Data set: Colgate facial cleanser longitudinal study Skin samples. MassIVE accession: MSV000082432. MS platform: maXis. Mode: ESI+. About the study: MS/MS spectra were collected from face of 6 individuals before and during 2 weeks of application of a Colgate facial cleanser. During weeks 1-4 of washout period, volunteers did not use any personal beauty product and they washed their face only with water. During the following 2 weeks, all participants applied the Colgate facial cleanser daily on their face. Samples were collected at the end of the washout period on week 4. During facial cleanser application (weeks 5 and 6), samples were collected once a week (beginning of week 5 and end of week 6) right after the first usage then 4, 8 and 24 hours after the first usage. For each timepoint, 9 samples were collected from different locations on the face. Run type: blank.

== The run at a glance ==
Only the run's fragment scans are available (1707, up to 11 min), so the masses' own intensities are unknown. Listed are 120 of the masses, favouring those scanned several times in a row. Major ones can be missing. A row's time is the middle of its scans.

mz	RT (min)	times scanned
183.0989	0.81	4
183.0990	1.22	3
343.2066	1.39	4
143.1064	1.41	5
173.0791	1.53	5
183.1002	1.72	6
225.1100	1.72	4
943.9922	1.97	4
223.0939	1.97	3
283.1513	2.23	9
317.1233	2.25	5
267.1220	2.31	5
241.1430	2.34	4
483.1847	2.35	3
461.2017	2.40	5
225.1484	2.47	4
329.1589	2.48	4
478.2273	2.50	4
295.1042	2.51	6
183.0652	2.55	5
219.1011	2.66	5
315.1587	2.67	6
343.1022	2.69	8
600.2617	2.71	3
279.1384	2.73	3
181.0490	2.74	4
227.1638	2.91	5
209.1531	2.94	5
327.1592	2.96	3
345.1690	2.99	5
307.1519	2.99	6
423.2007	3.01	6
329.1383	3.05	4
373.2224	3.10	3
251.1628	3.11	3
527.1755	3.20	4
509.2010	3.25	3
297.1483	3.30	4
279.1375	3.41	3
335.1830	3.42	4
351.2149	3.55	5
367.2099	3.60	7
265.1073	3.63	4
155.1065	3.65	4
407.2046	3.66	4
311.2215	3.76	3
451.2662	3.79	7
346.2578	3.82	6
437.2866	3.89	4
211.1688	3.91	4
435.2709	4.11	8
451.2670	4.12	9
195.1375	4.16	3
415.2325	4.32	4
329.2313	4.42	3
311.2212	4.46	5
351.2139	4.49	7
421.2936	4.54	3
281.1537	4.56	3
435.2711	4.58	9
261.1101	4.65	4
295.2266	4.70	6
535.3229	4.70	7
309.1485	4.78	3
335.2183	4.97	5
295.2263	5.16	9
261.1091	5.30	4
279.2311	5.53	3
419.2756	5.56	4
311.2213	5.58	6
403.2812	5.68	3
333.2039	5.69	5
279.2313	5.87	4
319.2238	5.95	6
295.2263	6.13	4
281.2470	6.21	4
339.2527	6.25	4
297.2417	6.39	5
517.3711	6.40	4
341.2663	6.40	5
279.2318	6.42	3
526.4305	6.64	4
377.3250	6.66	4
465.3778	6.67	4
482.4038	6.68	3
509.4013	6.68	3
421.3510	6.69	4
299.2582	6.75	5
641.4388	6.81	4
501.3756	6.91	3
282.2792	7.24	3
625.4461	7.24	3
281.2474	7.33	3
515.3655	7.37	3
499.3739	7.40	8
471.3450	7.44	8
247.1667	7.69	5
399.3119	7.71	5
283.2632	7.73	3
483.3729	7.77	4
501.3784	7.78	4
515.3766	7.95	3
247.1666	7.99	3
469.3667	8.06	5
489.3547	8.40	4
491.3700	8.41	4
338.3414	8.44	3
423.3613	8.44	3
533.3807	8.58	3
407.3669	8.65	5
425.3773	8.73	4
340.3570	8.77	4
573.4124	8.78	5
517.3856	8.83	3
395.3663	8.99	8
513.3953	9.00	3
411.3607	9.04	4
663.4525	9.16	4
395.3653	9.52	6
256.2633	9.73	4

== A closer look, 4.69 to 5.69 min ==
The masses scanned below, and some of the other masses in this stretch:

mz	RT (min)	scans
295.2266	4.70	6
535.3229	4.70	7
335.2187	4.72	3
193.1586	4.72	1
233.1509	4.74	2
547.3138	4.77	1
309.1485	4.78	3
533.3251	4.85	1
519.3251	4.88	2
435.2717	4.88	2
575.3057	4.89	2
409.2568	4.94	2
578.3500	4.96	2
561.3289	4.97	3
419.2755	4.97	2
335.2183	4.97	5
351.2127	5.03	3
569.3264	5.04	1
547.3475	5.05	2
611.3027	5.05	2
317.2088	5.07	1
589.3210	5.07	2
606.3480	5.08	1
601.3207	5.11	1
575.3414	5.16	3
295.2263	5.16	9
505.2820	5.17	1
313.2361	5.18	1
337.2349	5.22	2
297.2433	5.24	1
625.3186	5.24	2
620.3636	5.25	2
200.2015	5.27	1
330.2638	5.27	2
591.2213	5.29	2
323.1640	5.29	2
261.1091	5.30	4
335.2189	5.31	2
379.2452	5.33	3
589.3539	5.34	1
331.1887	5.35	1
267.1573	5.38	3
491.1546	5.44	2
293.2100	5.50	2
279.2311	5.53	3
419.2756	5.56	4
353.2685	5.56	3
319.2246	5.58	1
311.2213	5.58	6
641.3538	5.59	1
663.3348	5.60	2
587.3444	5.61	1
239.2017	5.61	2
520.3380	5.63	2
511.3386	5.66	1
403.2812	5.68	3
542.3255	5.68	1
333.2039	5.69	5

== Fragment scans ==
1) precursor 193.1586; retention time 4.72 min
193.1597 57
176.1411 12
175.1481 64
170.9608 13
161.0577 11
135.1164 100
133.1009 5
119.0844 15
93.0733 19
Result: Ion formula C13H21O+; adduct and structure open.
Peaks: 193.1597 C13H21O+ precursor | 175.1481 C13H19+ loss of H2O | 135.1164 C10H15+ loss of C3H6O | 133.1009 C10H13+ loss of C3H8O | 119.0844 C9H11+ loss of C4H10O

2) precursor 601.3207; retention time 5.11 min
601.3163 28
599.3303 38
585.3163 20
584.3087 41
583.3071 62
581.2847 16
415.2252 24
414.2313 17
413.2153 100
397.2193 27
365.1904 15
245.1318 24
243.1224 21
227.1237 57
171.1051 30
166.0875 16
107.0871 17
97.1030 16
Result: Best formula C28H38F2N10O3 as [M+H]+; not identified further.
Peaks: 601.3163 C28H39F2N10O3+ precursor | 583.3071 C28H37F2N10O2+ loss of H2O | 166.0875 C6H13FNO3+ | 107.0871 C5H12FO+

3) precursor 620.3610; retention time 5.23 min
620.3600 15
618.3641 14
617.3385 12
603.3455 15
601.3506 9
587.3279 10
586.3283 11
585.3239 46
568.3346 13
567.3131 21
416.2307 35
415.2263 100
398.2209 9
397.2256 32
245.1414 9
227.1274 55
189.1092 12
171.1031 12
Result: Ion formula C30H54NO12+; adduct and structure open. This scan alone may not settle the call.

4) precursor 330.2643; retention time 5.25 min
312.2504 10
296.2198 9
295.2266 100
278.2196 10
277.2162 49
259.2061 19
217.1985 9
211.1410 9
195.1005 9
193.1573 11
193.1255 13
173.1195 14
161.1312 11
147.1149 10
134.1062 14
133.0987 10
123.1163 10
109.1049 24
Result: Ion formula C18H36NO4+; adduct and structure open.
Peaks: 312.2504 C18H34NO3+ loss of H2O | 296.2198 C17H30NO3+ | 295.2266 C18H31O3+ loss of H2O + NH3 | 277.2162 C18H29O2+ loss of 2 H2O + NH3 | 259.2061 C18H27O+ | 161.1312 C12H17+ | 123.1163 C9H15+

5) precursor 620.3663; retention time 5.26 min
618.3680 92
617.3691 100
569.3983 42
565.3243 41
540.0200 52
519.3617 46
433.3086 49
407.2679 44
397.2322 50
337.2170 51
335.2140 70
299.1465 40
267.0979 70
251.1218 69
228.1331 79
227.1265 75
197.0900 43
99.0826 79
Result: Ion formula C30H54NO12+; adduct and structure open. This scan alone may not settle the call.

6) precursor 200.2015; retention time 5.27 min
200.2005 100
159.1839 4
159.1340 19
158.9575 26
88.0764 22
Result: Tentative composition C12H26NO+. This scan alone may not settle the call.

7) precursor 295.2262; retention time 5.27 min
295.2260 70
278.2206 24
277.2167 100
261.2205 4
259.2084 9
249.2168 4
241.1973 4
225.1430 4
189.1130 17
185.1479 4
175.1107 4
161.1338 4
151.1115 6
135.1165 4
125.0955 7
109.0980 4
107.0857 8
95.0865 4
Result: Ion C18H31O3+, likely [M+H]+ of C18H30O3; structure open.
Peaks: 295.2260 C18H31O3+ precursor | 277.2167 C18H29O2+ loss of H2O | 151.1115 C10H15O+ | 135.1165 C10H15+ | 125.0955 C8H13O+ | 107.0857 C8H11+

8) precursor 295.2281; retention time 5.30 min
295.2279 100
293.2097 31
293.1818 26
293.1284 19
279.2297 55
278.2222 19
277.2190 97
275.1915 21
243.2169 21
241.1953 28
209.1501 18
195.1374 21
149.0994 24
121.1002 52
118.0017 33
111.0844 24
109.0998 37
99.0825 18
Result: Ion formula C18H31O3+; adduct and structure open. This scan alone may not settle the call.

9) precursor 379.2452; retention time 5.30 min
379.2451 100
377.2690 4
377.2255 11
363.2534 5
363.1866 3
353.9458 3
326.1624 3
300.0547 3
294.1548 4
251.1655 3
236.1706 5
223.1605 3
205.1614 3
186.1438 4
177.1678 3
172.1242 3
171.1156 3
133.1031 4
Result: Unknown.

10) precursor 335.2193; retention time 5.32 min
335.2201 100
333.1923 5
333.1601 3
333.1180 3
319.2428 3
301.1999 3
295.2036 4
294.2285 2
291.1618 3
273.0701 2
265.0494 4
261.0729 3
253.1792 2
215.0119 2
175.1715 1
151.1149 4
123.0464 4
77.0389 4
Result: Tentative composition C20H31O4+. This scan alone may not settle the call.

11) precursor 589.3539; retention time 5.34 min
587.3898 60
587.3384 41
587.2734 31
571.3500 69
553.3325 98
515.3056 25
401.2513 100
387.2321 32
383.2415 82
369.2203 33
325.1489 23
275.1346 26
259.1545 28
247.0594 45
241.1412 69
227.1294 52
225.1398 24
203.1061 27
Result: Neutral losses: 2 H2O to 553.3325.

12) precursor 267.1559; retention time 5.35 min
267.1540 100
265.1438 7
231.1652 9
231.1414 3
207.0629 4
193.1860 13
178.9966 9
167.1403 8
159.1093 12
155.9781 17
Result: Tentative composition C13H24NaO4+. This scan alone may not settle the call.

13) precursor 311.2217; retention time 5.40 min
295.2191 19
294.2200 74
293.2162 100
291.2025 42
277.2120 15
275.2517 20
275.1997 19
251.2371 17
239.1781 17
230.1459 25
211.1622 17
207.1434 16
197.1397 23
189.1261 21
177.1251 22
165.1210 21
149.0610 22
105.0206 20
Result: Ion C18H31O4+, likely [M+H]+ of C18H30O4; structure open. Much of the strong signal is not assigned to this ion.

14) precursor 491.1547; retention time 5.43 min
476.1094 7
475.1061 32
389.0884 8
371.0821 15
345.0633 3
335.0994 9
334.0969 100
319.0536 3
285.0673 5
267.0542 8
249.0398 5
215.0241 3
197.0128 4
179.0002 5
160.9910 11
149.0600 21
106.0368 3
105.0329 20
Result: Tentative composition C24H27O11+. This scan alone may not settle the call. Much of the strong signal is not assigned to this ion.

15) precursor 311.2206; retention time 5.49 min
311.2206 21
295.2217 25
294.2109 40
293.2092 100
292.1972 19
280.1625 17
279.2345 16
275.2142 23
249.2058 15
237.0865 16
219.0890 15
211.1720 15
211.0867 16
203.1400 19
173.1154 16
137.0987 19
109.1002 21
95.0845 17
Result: Tentative composition C18H31O4+. Much of the strong signal is not assigned to this ion.

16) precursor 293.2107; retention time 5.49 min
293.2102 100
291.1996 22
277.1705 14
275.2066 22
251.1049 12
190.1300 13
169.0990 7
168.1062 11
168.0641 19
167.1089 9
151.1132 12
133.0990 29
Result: Tentative composition C18H29O3+. This scan alone may not settle the call.

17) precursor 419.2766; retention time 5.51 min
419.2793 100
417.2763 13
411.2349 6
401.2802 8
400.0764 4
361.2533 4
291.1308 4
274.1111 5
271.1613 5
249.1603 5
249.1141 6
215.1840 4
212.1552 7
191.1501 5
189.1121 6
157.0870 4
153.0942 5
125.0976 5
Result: Tentative composition C25H39O5+. This scan alone may not settle the call.

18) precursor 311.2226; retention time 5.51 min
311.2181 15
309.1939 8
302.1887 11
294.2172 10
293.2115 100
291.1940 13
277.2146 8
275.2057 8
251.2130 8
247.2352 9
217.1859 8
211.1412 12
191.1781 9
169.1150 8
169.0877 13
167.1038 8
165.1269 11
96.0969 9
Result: Ion C18H31O4+, likely [M+H]+ of C18H30O4; structure open.
Peaks: 311.2181 C18H31O4+ precursor | 293.2115 C18H29O3+ loss of H2O | 191.1781 C14H23+ | 165.1269 C11H17O+

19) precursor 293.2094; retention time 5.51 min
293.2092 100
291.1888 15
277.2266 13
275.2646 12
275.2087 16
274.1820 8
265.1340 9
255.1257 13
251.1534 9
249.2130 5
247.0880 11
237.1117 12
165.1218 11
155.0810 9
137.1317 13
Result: Tentative composition C18H29O3+. This scan alone may not settle the call.

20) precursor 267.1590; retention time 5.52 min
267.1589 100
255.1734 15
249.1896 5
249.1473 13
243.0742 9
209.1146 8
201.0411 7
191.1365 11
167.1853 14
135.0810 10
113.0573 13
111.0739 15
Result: Tentative composition C15H23O4+. This scan alone may not settle the call.

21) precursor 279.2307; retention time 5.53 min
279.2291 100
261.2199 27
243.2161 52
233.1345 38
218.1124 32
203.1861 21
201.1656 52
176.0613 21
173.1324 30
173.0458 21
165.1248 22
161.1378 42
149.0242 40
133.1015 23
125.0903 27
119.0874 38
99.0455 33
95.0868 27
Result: Ion formula C18H31O2+; adduct and structure open. Much of the strong signal is not assigned to this ion.

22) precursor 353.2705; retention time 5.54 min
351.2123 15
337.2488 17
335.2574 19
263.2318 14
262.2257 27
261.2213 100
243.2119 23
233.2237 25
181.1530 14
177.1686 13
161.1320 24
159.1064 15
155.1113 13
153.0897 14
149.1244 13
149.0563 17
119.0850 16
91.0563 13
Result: Formula candidates: C21H37O4+ 0.53. Top candidate: [M+H]+ of C21H36O4. Under C21H37O4+: assigned product ions: 335.2574 C21H35O3+, 261.2213 C18H29O+, 243.2119 C18H27+, 161.1320 C12H17+, 153.0897 C9H13O2+, 119.0850 C9H11+.

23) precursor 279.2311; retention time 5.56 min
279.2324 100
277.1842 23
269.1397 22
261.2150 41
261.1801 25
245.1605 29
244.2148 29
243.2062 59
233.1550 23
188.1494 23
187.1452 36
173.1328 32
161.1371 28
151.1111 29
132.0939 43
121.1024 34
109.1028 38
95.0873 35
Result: Ion formula C18H31O2+; adduct and structure open. Much of the strong signal is not assigned to this ion.

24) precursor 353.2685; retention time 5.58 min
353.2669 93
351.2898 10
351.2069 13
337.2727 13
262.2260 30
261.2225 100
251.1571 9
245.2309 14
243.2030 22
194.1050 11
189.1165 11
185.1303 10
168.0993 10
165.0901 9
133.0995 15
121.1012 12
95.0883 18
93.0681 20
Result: Tentative composition C21H37O4+.

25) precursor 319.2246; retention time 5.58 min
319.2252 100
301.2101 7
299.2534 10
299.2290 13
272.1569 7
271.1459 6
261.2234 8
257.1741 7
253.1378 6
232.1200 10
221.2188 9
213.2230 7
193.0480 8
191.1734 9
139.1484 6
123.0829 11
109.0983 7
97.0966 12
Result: Ion formula C20H31O3+; adduct and structure open. This scan alone may not settle the call.

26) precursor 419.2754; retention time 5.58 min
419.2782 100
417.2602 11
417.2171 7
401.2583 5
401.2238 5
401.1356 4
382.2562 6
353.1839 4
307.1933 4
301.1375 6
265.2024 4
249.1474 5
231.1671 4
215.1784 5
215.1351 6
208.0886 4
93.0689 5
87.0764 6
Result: Tentative composition C25H39O5+. This scan alone may not settle the call.

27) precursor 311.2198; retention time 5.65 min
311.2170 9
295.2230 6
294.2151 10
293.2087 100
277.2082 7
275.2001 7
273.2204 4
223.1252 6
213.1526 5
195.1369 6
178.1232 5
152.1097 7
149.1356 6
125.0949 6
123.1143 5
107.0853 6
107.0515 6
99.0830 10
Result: A weak lead: FA 18:3;O2, C18H30O4, [M+H]+.
Peaks: 293.2087 C18H29O3+ loss of H2O | 275.2001 C18H27O2+ loss of 2 H2O | 195.1369 C12H19O2+ | 125.0949 C8H13O+ | 107.0853 C8H11+

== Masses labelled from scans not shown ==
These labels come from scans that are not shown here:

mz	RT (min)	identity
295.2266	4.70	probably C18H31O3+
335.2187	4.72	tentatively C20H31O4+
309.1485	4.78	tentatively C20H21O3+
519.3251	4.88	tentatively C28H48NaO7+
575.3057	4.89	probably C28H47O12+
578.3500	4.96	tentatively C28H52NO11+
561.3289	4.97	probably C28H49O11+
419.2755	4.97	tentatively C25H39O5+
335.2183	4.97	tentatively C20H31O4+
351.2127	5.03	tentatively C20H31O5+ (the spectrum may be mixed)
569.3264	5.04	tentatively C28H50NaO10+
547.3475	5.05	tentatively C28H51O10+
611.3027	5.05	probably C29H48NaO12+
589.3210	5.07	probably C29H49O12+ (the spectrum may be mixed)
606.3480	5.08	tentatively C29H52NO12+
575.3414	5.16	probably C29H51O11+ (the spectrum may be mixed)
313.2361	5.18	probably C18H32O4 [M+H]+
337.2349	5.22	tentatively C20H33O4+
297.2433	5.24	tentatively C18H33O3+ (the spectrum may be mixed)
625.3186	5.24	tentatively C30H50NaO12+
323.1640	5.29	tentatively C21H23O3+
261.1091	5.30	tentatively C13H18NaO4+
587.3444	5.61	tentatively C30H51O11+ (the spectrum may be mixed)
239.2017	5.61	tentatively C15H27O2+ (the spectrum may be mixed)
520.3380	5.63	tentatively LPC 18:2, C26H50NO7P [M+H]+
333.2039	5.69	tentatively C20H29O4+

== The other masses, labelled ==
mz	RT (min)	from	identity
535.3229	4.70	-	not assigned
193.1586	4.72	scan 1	C13H21O+
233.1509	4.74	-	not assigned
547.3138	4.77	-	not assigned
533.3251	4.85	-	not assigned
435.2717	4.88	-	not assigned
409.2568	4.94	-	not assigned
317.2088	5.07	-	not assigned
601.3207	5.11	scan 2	probably C28H38F2N10O3 [M+H]+
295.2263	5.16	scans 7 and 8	probably C18H30O3 [M+H]+
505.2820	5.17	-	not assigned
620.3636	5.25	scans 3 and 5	probably C30H54NO12+
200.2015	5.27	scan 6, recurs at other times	tentatively C12H26NO+ (perhaps background, or a peak's tail)
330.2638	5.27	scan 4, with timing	probably [M+NH4]+ of the molecule that gives 313.2361 (C18H32O4)
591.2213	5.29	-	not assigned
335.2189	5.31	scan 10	tentatively C20H31O4+
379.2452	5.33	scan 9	not assigned
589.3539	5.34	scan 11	not assigned
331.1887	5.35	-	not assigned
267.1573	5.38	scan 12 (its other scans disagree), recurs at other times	tentatively C13H24NaO4+ (perhaps background, or a peak's tail)
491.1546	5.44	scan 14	tentatively C24H27O11+ (the spectrum may be mixed)
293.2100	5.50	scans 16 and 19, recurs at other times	tentatively C18H29O3+ (perhaps background, or a peak's tail)
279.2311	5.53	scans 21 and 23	probably C18H31O2+ (the spectrum may be mixed)
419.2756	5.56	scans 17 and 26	tentatively C25H39O5+
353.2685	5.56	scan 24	tentatively C21H37O4+
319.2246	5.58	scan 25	probably C20H31O3+
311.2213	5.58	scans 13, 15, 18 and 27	tentatively FA 18:3;O2, C18H30O4 [M+H]+
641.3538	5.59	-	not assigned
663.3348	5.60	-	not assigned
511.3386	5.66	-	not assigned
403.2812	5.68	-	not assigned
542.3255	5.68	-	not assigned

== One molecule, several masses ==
- At 5.18 min, 2 masses probably come from one molecule, C18H32O4: 313.2361 [M+H]+ and 330.2638 [M+NH4]+.